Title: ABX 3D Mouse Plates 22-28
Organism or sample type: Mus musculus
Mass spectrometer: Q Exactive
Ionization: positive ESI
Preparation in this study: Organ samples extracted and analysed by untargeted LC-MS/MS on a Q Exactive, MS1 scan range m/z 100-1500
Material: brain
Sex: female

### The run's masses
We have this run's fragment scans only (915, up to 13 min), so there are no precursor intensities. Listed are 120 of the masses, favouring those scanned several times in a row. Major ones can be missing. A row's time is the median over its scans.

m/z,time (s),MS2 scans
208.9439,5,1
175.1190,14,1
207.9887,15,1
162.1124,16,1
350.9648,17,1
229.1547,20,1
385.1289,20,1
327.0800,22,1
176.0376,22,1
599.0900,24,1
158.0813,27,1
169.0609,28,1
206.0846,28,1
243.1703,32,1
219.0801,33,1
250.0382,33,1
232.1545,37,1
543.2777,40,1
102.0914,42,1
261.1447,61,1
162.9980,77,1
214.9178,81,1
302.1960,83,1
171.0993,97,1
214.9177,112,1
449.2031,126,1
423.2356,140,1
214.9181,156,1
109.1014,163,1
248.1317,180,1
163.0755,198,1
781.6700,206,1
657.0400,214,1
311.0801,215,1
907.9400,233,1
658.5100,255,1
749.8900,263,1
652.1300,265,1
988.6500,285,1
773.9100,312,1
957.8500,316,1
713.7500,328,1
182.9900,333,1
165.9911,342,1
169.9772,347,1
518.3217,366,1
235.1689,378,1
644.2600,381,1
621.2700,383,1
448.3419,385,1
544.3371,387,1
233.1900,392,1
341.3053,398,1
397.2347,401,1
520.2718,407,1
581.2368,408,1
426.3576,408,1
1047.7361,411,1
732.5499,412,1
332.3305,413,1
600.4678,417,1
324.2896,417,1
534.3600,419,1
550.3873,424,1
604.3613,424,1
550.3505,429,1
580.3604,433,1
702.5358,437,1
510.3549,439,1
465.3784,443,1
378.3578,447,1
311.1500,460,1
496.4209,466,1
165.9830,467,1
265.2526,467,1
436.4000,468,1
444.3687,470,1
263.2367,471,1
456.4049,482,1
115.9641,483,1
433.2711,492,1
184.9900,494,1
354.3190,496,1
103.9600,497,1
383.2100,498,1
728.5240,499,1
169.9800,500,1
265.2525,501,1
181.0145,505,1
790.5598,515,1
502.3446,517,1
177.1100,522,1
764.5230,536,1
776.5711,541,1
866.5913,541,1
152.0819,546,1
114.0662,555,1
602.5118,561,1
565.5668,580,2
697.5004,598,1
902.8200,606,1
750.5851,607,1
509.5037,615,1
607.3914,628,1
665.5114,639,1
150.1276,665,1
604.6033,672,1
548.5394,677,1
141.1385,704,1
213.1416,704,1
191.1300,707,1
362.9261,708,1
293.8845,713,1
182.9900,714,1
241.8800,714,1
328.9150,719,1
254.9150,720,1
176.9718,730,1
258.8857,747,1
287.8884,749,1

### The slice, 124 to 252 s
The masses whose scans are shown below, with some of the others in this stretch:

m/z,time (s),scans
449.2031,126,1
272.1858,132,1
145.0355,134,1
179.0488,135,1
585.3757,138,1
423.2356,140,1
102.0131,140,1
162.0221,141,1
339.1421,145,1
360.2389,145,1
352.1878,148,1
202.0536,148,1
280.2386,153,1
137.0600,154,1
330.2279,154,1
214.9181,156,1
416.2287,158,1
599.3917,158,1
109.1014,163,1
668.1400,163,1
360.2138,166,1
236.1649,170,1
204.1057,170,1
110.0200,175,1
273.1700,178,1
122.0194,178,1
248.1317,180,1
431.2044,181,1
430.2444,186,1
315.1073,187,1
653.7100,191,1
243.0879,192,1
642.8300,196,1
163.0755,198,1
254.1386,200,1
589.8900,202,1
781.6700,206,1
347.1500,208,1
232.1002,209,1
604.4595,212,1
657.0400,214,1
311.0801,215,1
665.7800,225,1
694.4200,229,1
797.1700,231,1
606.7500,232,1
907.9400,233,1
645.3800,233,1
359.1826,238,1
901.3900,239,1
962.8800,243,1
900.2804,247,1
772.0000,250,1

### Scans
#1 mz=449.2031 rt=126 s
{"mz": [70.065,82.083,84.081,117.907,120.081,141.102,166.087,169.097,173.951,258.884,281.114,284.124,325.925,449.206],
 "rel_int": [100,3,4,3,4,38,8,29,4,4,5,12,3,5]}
Likely formula C21H28N4O7 ([M+H]+, ion C21H29N4O7+). (p = 0.99).
Candidates for C21H28N4O7 [M+H]+, with the chance of each:
- CC(NC(=O)C1CCCN1)C(=O)NC(CC(=O)O)C(=O)NC(Cc1ccccc1)C(=O)O (in silico) (0.15)
- CC(N)C(=O)N1CCCC1C(=O)NC(CC(=O)O)C(=O)NC(Cc1ccccc1)C(=O)O (in silico) (0.09)
- other (0.76)
Annotated peaks:
- 449.206 C21H29N4O7+ precursor
- 284.124 C12H18N3O5+
- 281.114 C13H17N2O5+
- 169.097 C8H13N2O2+
- 166.087 C9H12NO2+
- 141.102 C7H13N2O+
- 120.081 C8H10N+
- 84.081 C5H10N+
- 70.065 C4H8N+

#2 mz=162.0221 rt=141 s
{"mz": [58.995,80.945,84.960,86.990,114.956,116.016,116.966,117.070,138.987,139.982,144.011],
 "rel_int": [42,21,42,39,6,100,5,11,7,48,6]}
Likely formula C5H7NO3S ([M+H]+, ion C5H8NO3S+). (p = 0.70).
Candidates for C5H7NO3S [M+H]+, with the chance of each:
- 2-(2-sulfanylidenepropanoylamino)acetic acid, CC(=S)C(=O)NCC(=O)O (in silico) (0.14)
- 2-(thiirane-2-carbonylamino)acetic acid, O=C(O)CNC(=O)C1CS1 (0.08)
- other (0.78)
Annotated peaks:
- 144.011 C5H6NO2S+
- 116.016 C4H6NOS+
- 86.990 C3H3OS+
- 58.995 C2H3S+

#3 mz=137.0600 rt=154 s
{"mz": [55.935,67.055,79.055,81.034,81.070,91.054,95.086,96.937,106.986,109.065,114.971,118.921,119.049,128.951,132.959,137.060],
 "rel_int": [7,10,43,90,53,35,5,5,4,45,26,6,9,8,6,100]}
The ion is C8H9O2+. (p = 1.00).
Annotated peaks:
- 137.060 C8H9O2+ precursor
- 119.049 C8H7O+
- 109.065 C7H9O+
- 91.054 C7H7+
- 81.070 C6H9+
- 81.034 C5H5O+
- 79.055 C6H7+
- 67.055 C5H7+

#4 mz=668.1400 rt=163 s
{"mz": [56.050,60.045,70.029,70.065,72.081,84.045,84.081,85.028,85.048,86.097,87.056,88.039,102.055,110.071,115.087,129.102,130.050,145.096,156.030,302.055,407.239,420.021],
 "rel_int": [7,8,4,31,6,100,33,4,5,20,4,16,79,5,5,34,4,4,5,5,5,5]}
By mass alone: 129.102 C6H13N2O+, 115.087 C5H11N2O+, 110.071 C5H8N3+, 102.055 C4H8NO2+, 88.039 C3H6NO2+, 86.097 C5H12N+, 84.081 C5H10N+, 84.045 C4H6NO+, 72.081 C4H10N+, 70.065 C4H8N+, 60.045 C2H6NO+, 56.050 C3H6N+.

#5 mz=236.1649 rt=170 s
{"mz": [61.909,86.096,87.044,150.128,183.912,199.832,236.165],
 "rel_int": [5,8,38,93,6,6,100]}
The ion is C14H22NO2+. (p = 0.97).
Candidates for C14H21NO2 [M+H]+, with the chance of each:
- 4-(N-butylanilino)butanoic acid, CCCCN(CCCC(=O)O)c1ccccc1 (0.10)
- 4-(4-tert-butylanilino)butanoic acid, CC(C)(C)c1ccc(NCCCC(=O)O)cc1 (0.07)
- other (0.83)
Annotated peaks:
- 236.165 C14H22NO2+ precursor
- 150.128 C10H16N+
- 87.044 C4H7O2+
- 86.096 C5H12N+

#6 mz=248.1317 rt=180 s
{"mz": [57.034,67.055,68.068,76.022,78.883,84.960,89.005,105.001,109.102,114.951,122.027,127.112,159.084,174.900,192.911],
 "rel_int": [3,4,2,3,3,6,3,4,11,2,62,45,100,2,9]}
Likely formula C11H21NO3S ([M+H]+, ion C11H22NO3S+). (p = 0.99).
Candidates for C11H21NO3S [M+H]+, with the chance of each:
- CCCCCC(=O)CCSCC(N)C(=O)O (in silico) (0.10)
- other (0.90)
Annotated peaks:
- 159.084 C8H15OS+
- 127.112 C8H15O+
- 122.027 C3H8NO2S+
- 109.102 C8H13+
- 105.001 C3H5O2S+
- 67.055 C5H7+

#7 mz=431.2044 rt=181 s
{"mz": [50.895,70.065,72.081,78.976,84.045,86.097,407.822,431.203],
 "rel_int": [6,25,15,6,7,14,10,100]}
By mass alone: 86.097 C5H12N+, 84.045 C4H6NO+, 72.081 C4H10N+, 70.065 C4H8N+.

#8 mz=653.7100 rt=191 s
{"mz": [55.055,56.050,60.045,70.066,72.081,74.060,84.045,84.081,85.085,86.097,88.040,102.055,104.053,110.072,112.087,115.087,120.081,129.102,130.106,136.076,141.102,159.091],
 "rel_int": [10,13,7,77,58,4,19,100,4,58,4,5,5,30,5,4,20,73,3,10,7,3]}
By mass alone: 136.076 C8H10NO+, 129.102 C6H13N2O+, 120.081 C8H10N+, 110.072 C5H8N3+, 86.097 C5H12N+, 84.081 C5H10N+, 84.045 C4H6NO+, 72.081 C4H10N+, 70.066 C4H8N+, 60.045 C2H6NO+, 56.050 C3H6N+, 55.055 C4H7+.

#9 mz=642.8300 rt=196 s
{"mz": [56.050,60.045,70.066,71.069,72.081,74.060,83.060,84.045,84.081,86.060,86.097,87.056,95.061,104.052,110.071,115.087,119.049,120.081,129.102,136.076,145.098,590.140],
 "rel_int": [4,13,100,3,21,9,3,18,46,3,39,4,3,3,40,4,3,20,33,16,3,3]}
By mass alone: 136.076 C8H10NO+, 129.102 C6H13N2O+, 120.081 C8H10N+, 110.071 C5H8N3+, 86.097 C5H12N+, 84.081 C5H10N+, 84.045 C4H6NO+, 74.060 C3H8NO+, 72.081 C4H10N+, 70.066 C4H8N+, 60.045 C2H6NO+.

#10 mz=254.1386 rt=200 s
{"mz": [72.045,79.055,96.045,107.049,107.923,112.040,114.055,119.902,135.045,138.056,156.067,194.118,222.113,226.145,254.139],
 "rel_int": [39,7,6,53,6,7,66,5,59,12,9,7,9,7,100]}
The ion is C13H20NO4+. (p = 0.95).
Annotated peaks:
- 254.139 C13H20NO4+ precursor
- 226.145 C12H20NO3+
- 222.113 C12H16NO3+
- 194.118 C11H16NO2+
- 138.056 C7H8NO2+
- 135.045 C8H7O2+
- 114.055 C5H8NO2+
- 112.040 C5H6NO2+
- 107.049 C7H7O+
- 96.045 C5H6NO+
- 79.055 C6H7+
- 72.045 C3H6NO+

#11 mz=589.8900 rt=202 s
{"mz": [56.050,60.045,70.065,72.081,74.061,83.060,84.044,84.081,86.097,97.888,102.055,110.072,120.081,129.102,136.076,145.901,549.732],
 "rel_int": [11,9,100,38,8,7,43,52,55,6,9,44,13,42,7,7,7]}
By mass alone: 136.076 C8H10NO+, 129.102 C6H13N2O+, 120.081 C8H10N+, 110.072 C5H8N3+, 102.055 C4H8NO2+, 86.097 C5H12N+, 84.081 C5H10N+, 84.044 C4H6NO+, 83.060 C4H7N2+, 74.061 C3H8NO+, 72.081 C4H10N+, 70.065 C4H8N+, 60.045 C2H6NO+, 56.050 C3H6N+.

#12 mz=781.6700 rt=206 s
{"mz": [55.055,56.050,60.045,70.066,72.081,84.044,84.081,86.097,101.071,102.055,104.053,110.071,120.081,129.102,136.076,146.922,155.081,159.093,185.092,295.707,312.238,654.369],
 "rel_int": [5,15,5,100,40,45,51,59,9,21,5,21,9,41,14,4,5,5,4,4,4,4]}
By mass alone: 136.076 C8H10NO+, 129.102 C6H13N2O+, 120.081 C8H10N+, 110.071 C5H8N3+, 102.055 C4H8NO2+, 101.071 C4H9N2O+, 86.097 C5H12N+, 84.081 C5H10N+, 84.044 C4H6NO+, 72.081 C4H10N+, 70.066 C4H8N+, 56.050 C3H6N+, 55.055 C4H7+.

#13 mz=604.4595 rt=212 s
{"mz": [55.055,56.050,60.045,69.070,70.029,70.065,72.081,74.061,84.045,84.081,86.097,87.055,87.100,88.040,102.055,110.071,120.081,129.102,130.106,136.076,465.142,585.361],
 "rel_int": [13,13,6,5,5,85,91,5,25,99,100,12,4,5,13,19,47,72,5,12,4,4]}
By mass alone: 136.076 C8H10NO+, 129.102 C6H13N2O+, 120.081 C8H10N+, 110.071 C5H8N3+, 102.055 C4H8NO2+, 87.055 C3H7N2O+, 86.097 C5H12N+, 84.081 C5H10N+, 84.045 C4H6NO+, 74.061 C3H8NO+, 72.081 C4H10N+, 70.065 C4H8N+, 60.045 C2H6NO+, 56.050 C3H6N+, 55.055 C4H7+.

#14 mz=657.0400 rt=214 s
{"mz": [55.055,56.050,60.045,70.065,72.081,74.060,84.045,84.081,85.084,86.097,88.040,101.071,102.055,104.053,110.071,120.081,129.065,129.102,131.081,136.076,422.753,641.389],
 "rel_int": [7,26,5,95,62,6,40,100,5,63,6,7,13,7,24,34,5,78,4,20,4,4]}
By mass alone: 136.076 C8H10NO+, 129.102 C6H13N2O+, 120.081 C8H10N+, 110.071 C5H8N3+, 102.055 C4H8NO2+, 101.071 C4H9N2O+, 88.040 C3H6NO2+, 86.097 C5H12N+, 84.081 C5H10N+, 84.045 C4H6NO+, 74.060 C3H8NO+, 72.081 C4H10N+, 70.065 C4H8N+, 60.045 C2H6NO+, 56.050 C3H6N+, 55.055 C4H7+.

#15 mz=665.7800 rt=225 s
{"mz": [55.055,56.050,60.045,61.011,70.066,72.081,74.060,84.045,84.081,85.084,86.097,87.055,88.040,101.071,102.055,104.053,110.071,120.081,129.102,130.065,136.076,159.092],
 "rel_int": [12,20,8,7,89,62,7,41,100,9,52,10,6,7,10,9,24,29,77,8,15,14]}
By mass alone: 159.092 C10H11N2+, 136.076 C8H10NO+, 130.065 C9H8N+, 129.102 C6H13N2O+, 120.081 C8H10N+, 110.071 C5H8N3+, 102.055 C4H8NO2+, 101.071 C4H9N2O+, 88.040 C3H6NO2+, 87.055 C3H7N2O+, 86.097 C5H12N+, 84.081 C5H10N+, 84.045 C4H6NO+, 74.060 C3H8NO+, 72.081 C4H10N+, 70.066 C4H8N+, 60.045 C2H6NO+, 56.050 C3H6N+, 55.055 C4H7+.

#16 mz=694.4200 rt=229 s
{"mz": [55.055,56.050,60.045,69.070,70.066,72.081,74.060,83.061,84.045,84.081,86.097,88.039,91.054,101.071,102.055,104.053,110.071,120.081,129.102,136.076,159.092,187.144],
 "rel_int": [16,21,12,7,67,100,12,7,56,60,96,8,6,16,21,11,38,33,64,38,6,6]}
By mass alone: 159.092 C10H11N2+, 136.076 C8H10NO+, 129.102 C6H13N2O+, 120.081 C8H10N+, 110.071 C5H8N3+, 102.055 C4H8NO2+, 101.071 C4H9N2O+, 91.054 C7H7+, 88.039 C3H6NO2+, 86.097 C5H12N+, 84.081 C5H10N+, 84.045 C4H6NO+, 83.061 C4H7N2+, 74.060 C3H8NO+, 72.081 C4H10N+, 70.066 C4H8N+, 69.070 C5H9+, 60.045 C2H6NO+, 56.050 C3H6N+, 55.055 C4H7+.

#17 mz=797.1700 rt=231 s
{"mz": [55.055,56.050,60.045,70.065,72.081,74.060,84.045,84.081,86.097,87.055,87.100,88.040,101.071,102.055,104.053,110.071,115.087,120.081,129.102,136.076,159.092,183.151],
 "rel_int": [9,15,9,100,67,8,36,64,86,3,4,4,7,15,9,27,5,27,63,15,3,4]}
By mass alone: 136.076 C8H10NO+, 129.102 C6H13N2O+, 120.081 C8H10N+, 110.071 C5H8N3+, 102.055 C4H8NO2+, 101.071 C4H9N2O+, 86.097 C5H12N+, 84.081 C5H10N+, 84.045 C4H6NO+, 74.060 C3H8NO+, 72.081 C4H10N+, 70.065 C4H8N+, 60.045 C2H6NO+, 56.050 C3H6N+, 55.055 C4H7+.

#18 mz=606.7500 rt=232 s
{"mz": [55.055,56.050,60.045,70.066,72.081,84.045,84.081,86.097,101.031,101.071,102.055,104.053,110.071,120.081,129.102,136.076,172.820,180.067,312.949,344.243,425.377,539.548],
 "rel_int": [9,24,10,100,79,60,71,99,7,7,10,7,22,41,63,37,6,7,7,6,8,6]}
By mass alone: 136.076 C8H10NO+, 129.102 C6H13N2O+, 120.081 C8H10N+, 110.071 C5H8N3+, 102.055 C4H8NO2+, 101.071 C4H9N2O+, 86.097 C5H12N+, 84.081 C5H10N+, 84.045 C4H6NO+, 72.081 C4H10N+, 70.066 C4H8N+, 60.045 C2H6NO+, 56.050 C3H6N+, 55.055 C4H7+.

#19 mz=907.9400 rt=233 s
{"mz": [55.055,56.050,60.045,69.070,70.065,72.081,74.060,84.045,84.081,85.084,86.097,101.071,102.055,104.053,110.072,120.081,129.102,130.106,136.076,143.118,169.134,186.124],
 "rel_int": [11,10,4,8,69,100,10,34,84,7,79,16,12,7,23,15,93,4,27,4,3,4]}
By mass alone: 136.076 C8H10NO+, 129.102 C6H13N2O+, 120.081 C8H10N+, 110.072 C5H8N3+, 102.055 C4H8NO2+, 101.071 C4H9N2O+, 86.097 C5H12N+, 84.081 C5H10N+, 84.045 C4H6NO+, 74.060 C3H8NO+, 72.081 C4H10N+, 70.065 C4H8N+, 69.070 C5H9+, 56.050 C3H6N+, 55.055 C4H7+.

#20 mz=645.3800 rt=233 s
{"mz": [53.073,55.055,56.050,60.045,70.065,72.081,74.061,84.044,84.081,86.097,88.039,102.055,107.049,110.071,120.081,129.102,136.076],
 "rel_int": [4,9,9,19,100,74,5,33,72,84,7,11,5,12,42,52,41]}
By mass alone: 136.076 C8H10NO+, 129.102 C6H13N2O+, 120.081 C8H10N+, 110.071 C5H8N3+, 102.055 C4H8NO2+, 88.039 C3H6NO2+, 86.097 C5H12N+, 84.081 C5H10N+, 84.044 C4H6NO+, 74.061 C3H8NO+, 72.081 C4H10N+, 70.065 C4H8N+, 60.045 C2H6NO+, 56.050 C3H6N+, 55.055 C4H7+. Tentative formulas, best first: C28H57N2O14+, score 0.16.

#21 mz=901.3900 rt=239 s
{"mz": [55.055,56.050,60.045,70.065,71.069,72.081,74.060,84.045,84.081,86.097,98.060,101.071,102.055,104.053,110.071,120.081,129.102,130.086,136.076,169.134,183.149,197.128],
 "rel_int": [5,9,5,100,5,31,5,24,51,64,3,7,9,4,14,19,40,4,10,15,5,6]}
By mass alone: 169.134 C9H17N2O+, 136.076 C8H10NO+, 129.102 C6H13N2O+, 120.081 C8H10N+, 110.071 C5H8N3+, 102.055 C4H8NO2+, 101.071 C4H9N2O+, 86.097 C5H12N+, 84.081 C5H10N+, 84.045 C4H6NO+, 74.060 C3H8NO+, 72.081 C4H10N+, 70.065 C4H8N+, 56.050 C3H6N+.

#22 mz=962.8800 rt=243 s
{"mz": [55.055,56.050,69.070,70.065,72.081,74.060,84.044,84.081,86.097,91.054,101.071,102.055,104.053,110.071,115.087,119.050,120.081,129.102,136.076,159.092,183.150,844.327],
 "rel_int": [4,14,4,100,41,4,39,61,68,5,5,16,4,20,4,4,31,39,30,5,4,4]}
By mass alone: 159.092 C10H11N2+, 136.076 C8H10NO+, 129.102 C6H13N2O+, 120.081 C8H10N+, 110.071 C5H8N3+, 102.055 C4H8NO2+, 91.054 C7H7+, 86.097 C5H12N+, 84.081 C5H10N+, 84.044 C4H6NO+, 72.081 C4H10N+, 70.065 C4H8N+, 56.050 C3H6N+.

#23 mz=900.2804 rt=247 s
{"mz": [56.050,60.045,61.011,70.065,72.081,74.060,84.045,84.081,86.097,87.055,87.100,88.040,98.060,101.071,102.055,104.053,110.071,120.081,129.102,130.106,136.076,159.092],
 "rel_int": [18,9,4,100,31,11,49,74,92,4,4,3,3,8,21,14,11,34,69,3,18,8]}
By mass alone: 159.092 C10H11N2+, 136.076 C8H10NO+, 129.102 C6H13N2O+, 120.081 C8H10N+, 110.071 C5H8N3+, 102.055 C4H8NO2+, 101.071 C4H9N2O+, 86.097 C5H12N+, 84.081 C5H10N+, 84.045 C4H6NO+, 74.060 C3H8NO+, 72.081 C4H10N+, 70.065 C4H8N+, 60.045 C2H6NO+, 56.050 C3H6N+.

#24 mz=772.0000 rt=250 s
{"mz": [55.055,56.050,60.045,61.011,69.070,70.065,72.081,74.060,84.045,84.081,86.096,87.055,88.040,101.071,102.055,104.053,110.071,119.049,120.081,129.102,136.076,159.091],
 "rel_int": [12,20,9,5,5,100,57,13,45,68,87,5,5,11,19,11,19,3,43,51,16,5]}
By mass alone: 136.076 C8H10NO+, 129.102 C6H13N2O+, 120.081 C8H10N+, 110.071 C5H8N3+, 102.055 C4H8NO2+, 101.071 C4H9N2O+, 87.055 C3H7N2O+, 86.096 C5H12N+, 84.081 C5H10N+, 84.045 C4H6NO+, 74.060 C3H8NO+, 72.081 C4H10N+, 70.065 C4H8N+, 69.070 C5H9+, 60.045 C2H6NO+, 56.050 C3H6N+, 55.055 C4H7+.

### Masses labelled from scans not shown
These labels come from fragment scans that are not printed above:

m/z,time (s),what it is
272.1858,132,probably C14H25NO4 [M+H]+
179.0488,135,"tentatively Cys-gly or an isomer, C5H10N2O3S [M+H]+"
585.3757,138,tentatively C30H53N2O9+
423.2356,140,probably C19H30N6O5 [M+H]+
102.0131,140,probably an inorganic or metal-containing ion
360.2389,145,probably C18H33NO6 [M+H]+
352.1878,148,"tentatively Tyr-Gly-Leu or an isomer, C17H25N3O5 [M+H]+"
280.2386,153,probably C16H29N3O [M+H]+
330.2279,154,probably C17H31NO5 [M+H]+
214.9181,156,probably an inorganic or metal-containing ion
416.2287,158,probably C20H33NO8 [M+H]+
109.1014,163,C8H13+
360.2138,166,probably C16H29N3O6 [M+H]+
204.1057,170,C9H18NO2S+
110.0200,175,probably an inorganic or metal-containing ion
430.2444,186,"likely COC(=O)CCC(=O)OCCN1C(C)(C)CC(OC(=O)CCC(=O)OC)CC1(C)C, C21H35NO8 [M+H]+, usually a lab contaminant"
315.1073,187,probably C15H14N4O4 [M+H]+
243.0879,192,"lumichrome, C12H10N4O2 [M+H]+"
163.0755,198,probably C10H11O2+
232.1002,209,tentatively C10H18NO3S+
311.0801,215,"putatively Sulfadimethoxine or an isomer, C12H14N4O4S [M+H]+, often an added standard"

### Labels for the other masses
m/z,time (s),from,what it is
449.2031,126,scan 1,probably C21H28N4O7 [M+H]+
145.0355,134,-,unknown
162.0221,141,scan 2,probably C5H7NO3S [M+H]+
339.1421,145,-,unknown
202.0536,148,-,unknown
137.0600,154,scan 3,C8H9O2+
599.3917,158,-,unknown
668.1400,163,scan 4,unknown
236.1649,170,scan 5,C14H22NO2+
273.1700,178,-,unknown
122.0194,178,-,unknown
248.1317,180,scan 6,probably C11H21NO3S [M+H]+
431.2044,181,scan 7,unknown
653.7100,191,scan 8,unknown
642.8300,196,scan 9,unknown
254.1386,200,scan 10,C13H20NO4+
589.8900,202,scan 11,unknown
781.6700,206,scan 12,unknown
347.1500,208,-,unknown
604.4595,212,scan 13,unknown
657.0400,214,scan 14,unknown
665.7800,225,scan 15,unknown
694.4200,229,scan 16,unknown
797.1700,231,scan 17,unknown
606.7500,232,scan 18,unknown
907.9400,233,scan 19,unknown
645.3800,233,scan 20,unknown
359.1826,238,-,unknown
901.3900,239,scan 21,unknown
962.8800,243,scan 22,unknown
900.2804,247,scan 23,unknown
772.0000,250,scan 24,unknown